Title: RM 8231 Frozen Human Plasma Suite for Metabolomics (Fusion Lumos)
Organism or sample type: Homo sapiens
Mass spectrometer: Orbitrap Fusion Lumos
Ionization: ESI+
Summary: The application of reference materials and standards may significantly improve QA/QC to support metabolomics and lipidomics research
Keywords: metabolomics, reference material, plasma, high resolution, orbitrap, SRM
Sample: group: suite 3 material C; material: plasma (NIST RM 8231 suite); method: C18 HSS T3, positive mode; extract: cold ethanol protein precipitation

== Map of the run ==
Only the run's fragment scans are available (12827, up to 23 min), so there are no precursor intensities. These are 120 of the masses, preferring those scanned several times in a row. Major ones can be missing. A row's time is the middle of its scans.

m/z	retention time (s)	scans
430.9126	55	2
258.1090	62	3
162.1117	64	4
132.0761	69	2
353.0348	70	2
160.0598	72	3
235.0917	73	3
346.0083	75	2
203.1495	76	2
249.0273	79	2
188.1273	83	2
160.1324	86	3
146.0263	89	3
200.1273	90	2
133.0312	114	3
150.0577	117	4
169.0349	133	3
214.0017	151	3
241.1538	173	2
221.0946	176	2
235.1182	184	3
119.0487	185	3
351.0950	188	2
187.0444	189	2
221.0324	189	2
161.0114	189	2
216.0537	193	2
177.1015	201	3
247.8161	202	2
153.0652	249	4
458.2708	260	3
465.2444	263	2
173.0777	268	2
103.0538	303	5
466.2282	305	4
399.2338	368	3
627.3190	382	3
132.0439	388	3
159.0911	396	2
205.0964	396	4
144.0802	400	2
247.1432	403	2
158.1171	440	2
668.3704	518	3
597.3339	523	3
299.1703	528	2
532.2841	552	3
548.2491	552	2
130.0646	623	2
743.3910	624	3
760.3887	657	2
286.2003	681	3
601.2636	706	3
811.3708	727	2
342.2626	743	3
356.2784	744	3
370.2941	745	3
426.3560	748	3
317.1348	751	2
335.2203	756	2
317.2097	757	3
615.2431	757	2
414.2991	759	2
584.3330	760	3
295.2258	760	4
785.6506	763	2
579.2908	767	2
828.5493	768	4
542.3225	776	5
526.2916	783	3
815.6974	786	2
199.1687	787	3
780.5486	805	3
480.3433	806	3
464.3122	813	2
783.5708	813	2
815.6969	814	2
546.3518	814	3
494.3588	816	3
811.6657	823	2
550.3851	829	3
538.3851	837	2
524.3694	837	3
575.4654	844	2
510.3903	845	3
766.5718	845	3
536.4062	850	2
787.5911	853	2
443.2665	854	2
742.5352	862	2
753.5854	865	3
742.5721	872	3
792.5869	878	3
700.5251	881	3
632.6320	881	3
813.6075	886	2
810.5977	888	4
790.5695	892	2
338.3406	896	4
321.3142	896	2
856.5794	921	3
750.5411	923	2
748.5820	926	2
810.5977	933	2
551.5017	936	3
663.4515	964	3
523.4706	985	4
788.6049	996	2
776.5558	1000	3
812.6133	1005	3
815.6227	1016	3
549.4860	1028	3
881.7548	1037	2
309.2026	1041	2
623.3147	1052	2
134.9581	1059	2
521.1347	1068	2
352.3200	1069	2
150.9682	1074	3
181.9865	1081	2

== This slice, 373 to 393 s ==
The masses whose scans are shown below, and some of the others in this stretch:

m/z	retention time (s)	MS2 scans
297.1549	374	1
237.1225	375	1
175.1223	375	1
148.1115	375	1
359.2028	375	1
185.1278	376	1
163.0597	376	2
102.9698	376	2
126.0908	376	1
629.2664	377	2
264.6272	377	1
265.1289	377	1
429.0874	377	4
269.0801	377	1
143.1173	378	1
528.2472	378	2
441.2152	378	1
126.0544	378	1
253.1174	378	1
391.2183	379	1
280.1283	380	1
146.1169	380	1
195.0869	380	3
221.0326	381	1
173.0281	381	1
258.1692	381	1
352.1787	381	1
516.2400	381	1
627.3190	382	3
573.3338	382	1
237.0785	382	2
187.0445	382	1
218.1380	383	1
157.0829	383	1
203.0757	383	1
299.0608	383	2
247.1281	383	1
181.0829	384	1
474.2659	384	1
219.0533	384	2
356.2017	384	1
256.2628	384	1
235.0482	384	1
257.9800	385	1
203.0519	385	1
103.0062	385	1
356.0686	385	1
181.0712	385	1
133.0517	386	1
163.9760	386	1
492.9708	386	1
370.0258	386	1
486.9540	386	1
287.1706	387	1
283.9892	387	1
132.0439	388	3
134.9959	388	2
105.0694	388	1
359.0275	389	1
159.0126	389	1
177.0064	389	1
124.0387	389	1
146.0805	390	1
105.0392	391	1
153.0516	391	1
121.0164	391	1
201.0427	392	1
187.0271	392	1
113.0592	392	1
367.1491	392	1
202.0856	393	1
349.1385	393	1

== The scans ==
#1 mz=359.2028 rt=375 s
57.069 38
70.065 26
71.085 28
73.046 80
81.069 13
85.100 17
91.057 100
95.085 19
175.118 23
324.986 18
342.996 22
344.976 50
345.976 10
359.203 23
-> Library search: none. No formula scored well. Low-mass fragments fit 95.085 C7H11+, 85.100 C6H13+, 81.069 C6H9+, 71.085 C5H11+, 70.065 C4H8N+, 57.069 C4H9+. Often a marker: 70.065 (proline immonium); isomers are possible.

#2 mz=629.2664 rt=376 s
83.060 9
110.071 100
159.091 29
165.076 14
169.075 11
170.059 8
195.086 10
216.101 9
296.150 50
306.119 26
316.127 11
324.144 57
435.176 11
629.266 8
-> Ion C28H37N8O9+, likely [M+H]+ of C28H36N8O9; structure open. (p = 0.96). Class: Polypeptides.
Annotated peaks: 83.060 C4H7N2+ | 110.071 C5H8N3+ | 159.091 C10H11N2+ | 165.076 C7H9N4O+ | 169.075 C11H9N2+ | 170.059 C11H8NO+ | 195.086 C8H11N4O2+ | 216.101 C13H14NO2+ | 296.150 C18H20N2O2+• | 629.266 C28H37N8O9+ (precursor)
Chance of each structure for C28H36N8O9 [M+H]+: CC(NC(=O)C(CO)NC(=O)C(CCC(=O)O)NC(=O)C(Cc1c[nH]c2ccccc12)NC(=O)C(N)Cc1cnc[nH]1)C(=O)O (in silico) (18%) | something else (82%)

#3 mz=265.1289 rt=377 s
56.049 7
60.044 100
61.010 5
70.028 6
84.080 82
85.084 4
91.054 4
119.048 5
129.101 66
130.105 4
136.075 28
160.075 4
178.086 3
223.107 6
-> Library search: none. Tentative formulas, best first: C12H17N4O3+, score 0.48. Low-mass fragments fit 136.075 C8H10NO+, 129.101 C6H13N2O+, 84.080 C5H10N+, 70.028 C3H4NO+, 60.044 C2H6NO+, 56.049 C3H6N+. Often a marker: 136.075 (tyrosine immonium), 84.080 (lysine or pipecolate immonium); isomers are possible.

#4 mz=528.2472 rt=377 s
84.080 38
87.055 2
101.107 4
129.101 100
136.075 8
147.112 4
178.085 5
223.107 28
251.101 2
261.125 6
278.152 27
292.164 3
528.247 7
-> Ion C23H38N5O7S+, likely [M+H]+ of C23H37N5O7S; structure open. (p = 1.00). Class: Polypeptides.
Annotated peaks: 84.080 C5H10N+ | 129.101 C6H13N2O+ | 136.075 C8H10NO+ | 147.112 C6H15N2O2+ | 178.085 C10H12NO2+ | 223.107 C11H15N2O3+ | 528.247 C23H38N5O7S+ (precursor)
Chance of each structure for C23H37N5O7S [M+H]+: CSCCC(NC(=O)C(CCCCN)NC(=O)C(Cc1ccc(O)cc1)NC(=O)C(N)CO)C(=O)O (in silico) (17%) | something else (83%)

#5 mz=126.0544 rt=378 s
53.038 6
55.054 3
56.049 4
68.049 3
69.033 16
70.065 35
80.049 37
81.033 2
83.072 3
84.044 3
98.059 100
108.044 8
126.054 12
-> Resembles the [M+H]+ spectrum of 4-Methylcatechol (Cc1ccc(O)c(O)c1, m/z 125.0597); the precursor differs by +N -CH. Formula C6H7NO2, [M+H]+. The formula is firmer than the structure.
Annotated peaks: 53.038 C4H5+ loss of C2H3NO2 | 55.054 C4H7+ loss of C2HNO2 | 56.049 C3H6N+ loss of C3H2O2 | 68.049 C4H6N+ loss of C2H2O2 | 69.033 C4H5O+ loss of C2H3NO | 70.065 C4H8N+ loss of C2O2 | 80.049 C5H6N+ loss of CH2O2 | 84.044 C4H6NO+ loss of C2H2O | 98.059 C5H8NO+ loss of CO | 108.044 C6H6NO+ loss of H2O | 126.054 C6H8NO2+ (precursor)

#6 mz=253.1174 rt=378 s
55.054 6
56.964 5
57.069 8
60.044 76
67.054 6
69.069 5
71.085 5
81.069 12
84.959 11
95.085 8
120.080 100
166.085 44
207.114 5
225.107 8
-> Formula C12H16N2O4, ion [M+H]+. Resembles Ser-phe (c1ccc(CC(NC(=O)C(N)CO)C(=O)O)cc1) but not peak for peak; possibly an isomer. Compound class: Organic acids and derivatives / Carboxylic acids and derivatives.
Annotated peaks: 57.069 C4H9+ loss of C8H8N2O4 | 60.044 C2H6NO+ loss of C10H11NO3 | 69.069 C5H9+ loss of C7H8N2O4 | 71.085 C5H11+ loss of C7H6N2O4 | 81.069 C6H9+ loss of C6H8N2O4 | 95.085 C7H11+ loss of C5H6N2O4 | 120.080 C8H10N+ loss of C4H7NO4 | 166.085 C9H12NO2+ loss of C3H5NO2

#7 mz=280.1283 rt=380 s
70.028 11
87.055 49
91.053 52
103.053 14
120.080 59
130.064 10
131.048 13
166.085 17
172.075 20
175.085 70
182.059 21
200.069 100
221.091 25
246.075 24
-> Level 2: asparaginyl-phenylalanine | C13H17N3O4 | [M+H]+ | NC(=O)CC(N)C(=O)NC(Cc1ccccc1)C(=O)O Isomers are not excluded. Compound class: Organic acids and derivatives / Carboxylic acids and derivatives.
Annotated peaks: 87.055 C3H7N2O+ loss of C10H11NO3 | 91.053 C7H7+ benzyl/tropylium | 103.053 C8H7+ loss of C5H11N3O4 | 120.080 C8H10N+ phenylalanine immonium | 130.064 C9H8N+ loss of C4H10N2O4 | 131.048 C9H7O+ loss of C4H11N3O3 | 166.085 C9H12NO2+ (*NC(Cc1ccccc1)C(=O)O) | 172.075 C11H10NO+ loss of C2H8N2O3 | 175.085 C10H11N2O+ loss of C3H7NO3 | 182.059 C12H8NO+ | 200.069 C12H10NO2+ | 221.091 C11H13N2O3+ (*C(N)C(=O)NC(Cc1ccccc1)C(=O)O)

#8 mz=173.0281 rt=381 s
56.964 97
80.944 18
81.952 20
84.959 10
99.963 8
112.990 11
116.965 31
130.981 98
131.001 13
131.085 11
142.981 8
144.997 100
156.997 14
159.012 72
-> Reads as inorganic or metal-containing ion. This scan alone may not settle the call. (p = 0.78)

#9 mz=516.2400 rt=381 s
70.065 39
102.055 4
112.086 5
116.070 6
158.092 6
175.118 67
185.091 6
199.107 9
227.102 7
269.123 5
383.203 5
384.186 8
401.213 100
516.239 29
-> Ion C20H34N7O9+, likely [M+H]+ of C20H33N7O9; structure open. (p = 1.00). Class: Polypeptides.
Annotated peaks: 70.065 C4H8N+ | 102.055 C4H8NO2+ | 112.086 C5H10N3+ | 116.070 C5H10NO2+ | 158.092 C6H12N3O2+ | 175.118 C6H15N4O2+ | 185.091 C8H13N2O3+ | 199.107 C9H15N2O3+ | 269.123 C11H17N4O4+ | 516.239 C20H34N7O9+ (precursor)
Chance of each structure for C20H33N7O9 [M+H]+: N=C(N)NCCCC(NC(=O)C(CCC(=O)O)NC(=O)C1CCCN1C(=O)C(N)CC(=O)O)C(=O)O (in silico) (12%) | something else (88%)

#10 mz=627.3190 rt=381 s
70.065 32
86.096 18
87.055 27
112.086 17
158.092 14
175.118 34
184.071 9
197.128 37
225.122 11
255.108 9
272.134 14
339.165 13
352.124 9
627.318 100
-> Ion C25H43N10O9+, likely [M+H]+ of C25H42N10O9; structure open. (p = 0.99). Class: Polypeptides.
Annotated peaks: 70.065 C4H8N+ | 86.096 C5H12N+ | 87.055 C3H7N2O+ | 112.086 C5H10N3+ | 158.092 C6H12N3O2+ | 175.118 C6H15N4O2+ | 184.071 C7H10N3O3+ | 197.128 C10H17N2O2+ | 225.122 C11H17N2O3+ | 339.165 C16H19N8O+ | 352.124 C16H20N2O7+• | 627.318 C25H43N10O9+ (precursor)

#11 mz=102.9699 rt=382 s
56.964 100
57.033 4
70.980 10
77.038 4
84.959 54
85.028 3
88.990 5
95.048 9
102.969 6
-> Probably not a sample metabolite as such: calcium adduct ion, CaCH3O3+. (p = 0.91)

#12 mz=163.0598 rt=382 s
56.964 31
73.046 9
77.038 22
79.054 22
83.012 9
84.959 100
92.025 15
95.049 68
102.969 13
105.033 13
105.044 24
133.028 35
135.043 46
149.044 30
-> Ion formula probably C6H11O5+. Some main peaks are unassigned, so the spectrum may be mixed.

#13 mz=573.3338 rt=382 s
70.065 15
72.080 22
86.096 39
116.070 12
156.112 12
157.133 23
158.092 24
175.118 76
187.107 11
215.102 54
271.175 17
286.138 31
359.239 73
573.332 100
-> Ion C24H45N8O8+, likely [M+H]+ of C24H44N8O8; structure open. (p = 1.00). Class: Carboxylic acids and derivatives.
Annotated peaks: 70.065 C4H8N+ | 72.080 C4H10N+ | 86.096 C5H12N+ | 116.070 C5H10NO2+ | 156.112 C7H14N3O+ | 157.133 C8H17N2O+ | 158.092 C6H12N3O2+ | 175.118 C6H15N4O2+ | 187.107 C8H15N2O3+ | 271.175 C12H23N4O3+ | 359.239 C15H31N6O4+ | 573.332 C24H45N8O8+ (precursor)
Chance of each structure for C24H44N8O8 [M+H]+: CC(C)CC(NC(=O)C(C)NC(=O)C(CC(=O)O)NC(=O)C(N)C(C)C)C(=O)NC(CCCNC(=N)N)C(=O)O (in silico) (12%) | something else (88%)

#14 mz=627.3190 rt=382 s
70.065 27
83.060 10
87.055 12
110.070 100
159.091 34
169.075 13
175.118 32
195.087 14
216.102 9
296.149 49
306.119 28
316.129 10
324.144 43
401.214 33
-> Ion C25H43N10O9+, likely [M+H]+ of C25H42N10O9; structure open. (p = 0.92). Class: Polypeptides. This scan alone may not settle the call.
Annotated peaks: 70.065 C4H8N+ | 83.060 C4H7N2+ | 87.055 C3H7N2O+ | 110.070 C5H8N3+ | 159.091 C10H11N2+ | 169.075 C11H9N2+ | 175.118 C6H15N4O2+ | 195.087 C10H13NO3+• | 296.149 C16H18N5O+ | 306.119 C14H12N9+ | 316.129 C17H14N7+ | 324.144 C17H18N5O2+

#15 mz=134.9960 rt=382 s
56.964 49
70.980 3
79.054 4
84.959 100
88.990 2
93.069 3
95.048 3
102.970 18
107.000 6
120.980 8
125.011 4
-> Probably not a sample metabolite as such: calcium adduct ion, CaC2H7O4+. (p = 0.78)

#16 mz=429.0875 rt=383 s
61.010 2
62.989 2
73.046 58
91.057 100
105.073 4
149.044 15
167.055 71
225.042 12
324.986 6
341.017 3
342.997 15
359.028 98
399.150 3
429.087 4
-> Reads as siloxane background ion. (p = 0.95)

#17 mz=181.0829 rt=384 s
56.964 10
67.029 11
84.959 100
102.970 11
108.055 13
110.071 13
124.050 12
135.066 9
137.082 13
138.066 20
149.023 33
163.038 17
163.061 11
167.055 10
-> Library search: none. No formula scored well. Low-mass fragments fit 138.066 C6H8N3O+, 137.082 C6H9N4+, 135.066 C6H7N4+, 124.050 C5H6N3O+, 110.071 C5H8N3+, 108.055 C5H6N3+.

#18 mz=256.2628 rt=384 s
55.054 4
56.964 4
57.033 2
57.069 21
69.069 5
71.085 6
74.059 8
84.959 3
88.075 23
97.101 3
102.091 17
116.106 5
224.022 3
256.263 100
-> Likely Palmitamide, CCCCCCCCCCCCCCCC(N)=O or a close isomer (C16H33NO, [M+H]+). (p = 0.85). Class: Fatty Acyls.
Annotated peaks: 55.054 C4H7+ | 57.033 C3H5O+ loss of C13H29N | 57.069 C4H9+ loss of C12H25NO | 69.069 C5H9+ loss of C11H25NO | 71.085 C5H11+ loss of C11H23NO | 74.059 C3H8NO+ loss of C13H26 | 88.075 C4H10NO+ loss of C12H24 | 97.101 C7H13+ loss of C9H21NO | 102.091 C5H12NO+ loss of C11H22 | 116.106 C6H14NO+ loss of C10H20 | 256.263 C16H34NO+ (precursor)

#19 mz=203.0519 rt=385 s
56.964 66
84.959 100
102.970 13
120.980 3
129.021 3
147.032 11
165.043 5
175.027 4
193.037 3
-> Probably not a sample metabolite as such: calcium adduct ion, CaC6H15N2OS+. (p = 0.61)

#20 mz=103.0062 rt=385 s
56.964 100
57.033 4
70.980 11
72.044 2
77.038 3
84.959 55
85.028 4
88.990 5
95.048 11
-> Reads as inorganic or metal-containing ion. (p = 0.80)

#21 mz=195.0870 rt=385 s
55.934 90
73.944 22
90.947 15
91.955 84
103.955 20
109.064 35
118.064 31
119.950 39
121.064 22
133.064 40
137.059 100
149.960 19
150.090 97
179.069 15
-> Ion formula probably C8H11N4O2+.

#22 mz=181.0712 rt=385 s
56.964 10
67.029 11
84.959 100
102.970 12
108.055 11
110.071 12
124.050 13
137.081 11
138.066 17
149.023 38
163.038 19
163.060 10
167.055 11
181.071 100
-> Ion formula C7H9N4O2+; adduct and structure open. This scan alone may not settle the call.

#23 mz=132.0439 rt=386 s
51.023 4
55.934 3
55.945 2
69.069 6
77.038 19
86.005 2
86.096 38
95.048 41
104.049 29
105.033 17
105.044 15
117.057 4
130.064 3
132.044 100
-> Ion formula probably C8H6NO+. This spectrum alone may not be enough to confirm it.

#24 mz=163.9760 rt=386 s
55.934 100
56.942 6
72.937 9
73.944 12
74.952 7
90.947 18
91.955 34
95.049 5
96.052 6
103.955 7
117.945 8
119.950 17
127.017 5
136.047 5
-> Reads as inorganic or metal-containing ion. (p = 0.80)

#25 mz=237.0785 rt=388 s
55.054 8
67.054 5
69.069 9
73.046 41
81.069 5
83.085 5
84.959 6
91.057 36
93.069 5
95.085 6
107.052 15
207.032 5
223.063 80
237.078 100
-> Reads as siloxane background ion. (p = 0.95)

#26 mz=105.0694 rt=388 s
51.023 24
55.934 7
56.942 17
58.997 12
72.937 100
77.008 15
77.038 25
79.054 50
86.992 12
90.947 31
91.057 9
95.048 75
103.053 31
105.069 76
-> Ion formula probably C8H9+.

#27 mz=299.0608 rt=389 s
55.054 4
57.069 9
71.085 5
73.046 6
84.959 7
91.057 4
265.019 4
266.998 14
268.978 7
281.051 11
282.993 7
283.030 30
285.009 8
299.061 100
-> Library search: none. No formula scored well. Low-mass fragments fit 71.085 C5H11+, 57.069 C4H9+, 55.054 C4H7+.

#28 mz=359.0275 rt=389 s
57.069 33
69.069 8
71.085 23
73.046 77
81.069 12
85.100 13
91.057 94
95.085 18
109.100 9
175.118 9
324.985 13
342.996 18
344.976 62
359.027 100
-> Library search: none. No formula scored well. Low-mass fragments fit 109.100 C8H13+, 95.085 C7H11+, 85.100 C6H13+, 81.069 C6H9+, 71.085 C5H11+, 69.069 C5H9+, 57.069 C4H9+.

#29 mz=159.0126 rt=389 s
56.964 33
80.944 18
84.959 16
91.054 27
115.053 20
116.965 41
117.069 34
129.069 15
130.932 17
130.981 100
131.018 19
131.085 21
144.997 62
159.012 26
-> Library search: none. No formula scored well. Precursor loses CO to 131.018, C2H4 to 130.981, C3H6 to 116.965.

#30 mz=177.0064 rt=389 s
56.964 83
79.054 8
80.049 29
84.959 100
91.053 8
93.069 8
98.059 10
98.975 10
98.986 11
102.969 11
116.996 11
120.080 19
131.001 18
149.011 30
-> Probably not a sample metabolite as such: calcium adduct ion, CaC4H9O5+. (p = 0.90)

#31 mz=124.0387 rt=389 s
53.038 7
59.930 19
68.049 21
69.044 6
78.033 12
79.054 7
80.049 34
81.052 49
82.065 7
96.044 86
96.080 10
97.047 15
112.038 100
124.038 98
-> Ion C6H6NO2+, likely [M+H]+ of C6H5NO2; structure open. (p = 0.81).
Annotated peaks: 53.038 C4H5+ loss of C2HNO2 | 68.049 C4H6N+ loss of C2O2 | 78.033 C5H4N+ loss of CH2O2 | 80.049 C5H6N+ loss of CO2 | 96.044 C5H6NO+ loss of CO | 124.038 C6H6NO2+ (precursor)

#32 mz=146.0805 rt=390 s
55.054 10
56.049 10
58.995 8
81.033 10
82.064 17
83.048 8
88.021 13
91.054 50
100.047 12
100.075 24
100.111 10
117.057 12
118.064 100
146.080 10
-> Ion formula probably C6H12NO3+. Some main peaks are unassigned, so the spectrum may be mixed.

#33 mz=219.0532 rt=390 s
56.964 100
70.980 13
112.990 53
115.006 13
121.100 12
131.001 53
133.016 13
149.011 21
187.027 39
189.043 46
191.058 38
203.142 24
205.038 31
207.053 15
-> Probably not a sample metabolite as such: calcium adduct ion, CaC7H15O5+. (p = 0.62)

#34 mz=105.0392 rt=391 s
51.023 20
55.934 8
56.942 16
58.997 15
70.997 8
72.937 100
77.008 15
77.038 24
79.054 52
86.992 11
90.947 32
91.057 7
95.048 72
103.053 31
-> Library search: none. No formula scored well. Precursor loses C2H4 to 77.008, C2H6O to 58.997.

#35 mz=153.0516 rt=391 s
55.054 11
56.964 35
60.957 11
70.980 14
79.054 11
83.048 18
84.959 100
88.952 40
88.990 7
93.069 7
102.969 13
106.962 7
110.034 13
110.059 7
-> Ion formula probably C6H10NaO3+. Some main peaks are unassigned, so the spectrum may be mixed.

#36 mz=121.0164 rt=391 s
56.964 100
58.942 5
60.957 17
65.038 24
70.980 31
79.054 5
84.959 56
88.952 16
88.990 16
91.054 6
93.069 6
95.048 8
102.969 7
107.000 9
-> Probably not a sample metabolite as such: calcium adduct ion, CaC2H9O3+. (p = 0.84)

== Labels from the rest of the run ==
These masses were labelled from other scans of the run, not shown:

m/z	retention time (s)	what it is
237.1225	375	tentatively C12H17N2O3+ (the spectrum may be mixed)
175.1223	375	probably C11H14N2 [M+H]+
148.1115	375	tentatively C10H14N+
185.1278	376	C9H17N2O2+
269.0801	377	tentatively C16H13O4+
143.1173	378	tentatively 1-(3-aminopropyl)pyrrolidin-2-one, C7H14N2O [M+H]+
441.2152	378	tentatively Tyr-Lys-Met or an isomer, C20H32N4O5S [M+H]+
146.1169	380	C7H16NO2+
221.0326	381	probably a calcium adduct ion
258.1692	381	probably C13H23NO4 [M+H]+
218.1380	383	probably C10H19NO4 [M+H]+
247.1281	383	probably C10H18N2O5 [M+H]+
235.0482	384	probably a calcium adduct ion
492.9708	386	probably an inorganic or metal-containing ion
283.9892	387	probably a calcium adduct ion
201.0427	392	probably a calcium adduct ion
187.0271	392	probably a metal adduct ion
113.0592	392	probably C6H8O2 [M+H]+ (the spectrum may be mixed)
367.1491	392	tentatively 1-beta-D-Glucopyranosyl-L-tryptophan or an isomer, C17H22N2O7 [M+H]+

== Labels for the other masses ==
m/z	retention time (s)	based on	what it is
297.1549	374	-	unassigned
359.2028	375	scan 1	unassigned
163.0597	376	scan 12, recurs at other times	tentatively C6H11O5+ (the spectrum may be mixed) (perhaps background, or a peak's tail)
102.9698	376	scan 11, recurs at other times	probably a calcium adduct ion (perhaps background, or a peak's tail)
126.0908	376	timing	probably [M+H-NH3]+ of the molecule that gives 143.1173 (tentatively 1-(3-aminopropyl)pyrrolidin-2-one)
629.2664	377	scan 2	probably C28H36N8O9 [M+H]+
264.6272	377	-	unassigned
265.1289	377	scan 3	unassigned
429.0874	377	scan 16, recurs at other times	probably a siloxane background ion (perhaps background, or a peak's tail)
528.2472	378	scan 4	probably C23H37N5O7S [M+H]+
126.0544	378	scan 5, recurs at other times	probably C6H7NO2 [M+H]+ (perhaps background, or a peak's tail)
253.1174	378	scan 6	tentatively Ser-phe or an isomer, C12H16N2O4 [M+H]+
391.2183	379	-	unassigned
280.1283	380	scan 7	putatively asparaginyl-phenylalanine, C13H17N3O4 [M+H]+
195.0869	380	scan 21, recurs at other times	tentatively C8H11N4O2+ (perhaps background, or a peak's tail)
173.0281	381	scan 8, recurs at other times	probably an inorganic or metal-containing ion (perhaps background, or a peak's tail)
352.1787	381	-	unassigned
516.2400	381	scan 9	probably C20H33N7O9 [M+H]+
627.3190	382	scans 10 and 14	probably C25H42N10O9 [M+H]+
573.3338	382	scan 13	probably C24H44N8O8 [M+H]+
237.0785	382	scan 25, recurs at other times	probably a siloxane background ion (perhaps background, or a peak's tail)
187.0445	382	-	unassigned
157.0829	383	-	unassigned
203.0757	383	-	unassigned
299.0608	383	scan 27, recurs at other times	unassigned (perhaps background, or a peak's tail)
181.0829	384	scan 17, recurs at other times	unassigned (perhaps background, or a peak's tail)
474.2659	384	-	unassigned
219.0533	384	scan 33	probably a calcium adduct ion
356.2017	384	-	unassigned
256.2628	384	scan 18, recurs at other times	likely Palmitamide or an isomer, C16H33NO [M+H]+, usually a lab contaminant (perhaps background, or a peak's tail)
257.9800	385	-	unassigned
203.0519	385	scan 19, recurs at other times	probably a calcium adduct ion (perhaps background, or a peak's tail)
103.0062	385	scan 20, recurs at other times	probably an inorganic or metal-containing ion (perhaps background, or a peak's tail)
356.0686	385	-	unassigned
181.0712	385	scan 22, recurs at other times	probably C7H9N4O2+ (perhaps background, or a peak's tail)
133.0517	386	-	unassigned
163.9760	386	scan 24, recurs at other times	probably an inorganic or metal-containing ion (perhaps background, or a peak's tail)
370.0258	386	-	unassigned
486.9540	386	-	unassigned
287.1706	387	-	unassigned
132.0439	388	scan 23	tentatively C8H6NO+
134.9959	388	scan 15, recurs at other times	probably a calcium adduct ion (perhaps background, or a peak's tail)
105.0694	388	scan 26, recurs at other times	tentatively C8H9+ (perhaps background, or a peak's tail)
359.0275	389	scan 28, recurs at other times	unassigned (perhaps background, or a peak's tail)
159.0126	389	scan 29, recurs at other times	unassigned (perhaps background, or a peak's tail)
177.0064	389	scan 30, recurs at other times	probably a calcium adduct ion (perhaps background, or a peak's tail)
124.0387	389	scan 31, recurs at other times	probably C6H5NO2 [M+H]+ (perhaps background, or a peak's tail)
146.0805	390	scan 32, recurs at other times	tentatively C6H12NO3+ (the spectrum may be mixed) (perhaps background, or a peak's tail)
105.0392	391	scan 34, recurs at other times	unassigned (perhaps background, or a peak's tail)
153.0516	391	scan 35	tentatively C6H10NaO3+ (the spectrum may be mixed)
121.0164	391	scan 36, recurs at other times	probably a calcium adduct ion (perhaps background, or a peak's tail)
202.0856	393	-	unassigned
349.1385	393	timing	probably [M+H-H2O]+ of the molecule that gives 367.1491 (tentatively 1-beta-D-Glucopyranosyl-L-tryptophan or an isomer)

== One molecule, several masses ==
- At 378 s, 2 masses probably come from one molecule, tentatively 1-(3-aminopropyl)pyrrolidin-2-one (C7H14N2O): 143.1173 [M+H]+ and 126.0908 [M+H-NH3]+.
- At 392 s, 2 masses probably come from one molecule, tentatively 1-beta-D-Glucopyranosyl-L-tryptophan or an isomer (C17H22N2O7): 367.1491 [M+H]+ and 349.1385 [M+H-H2O]+.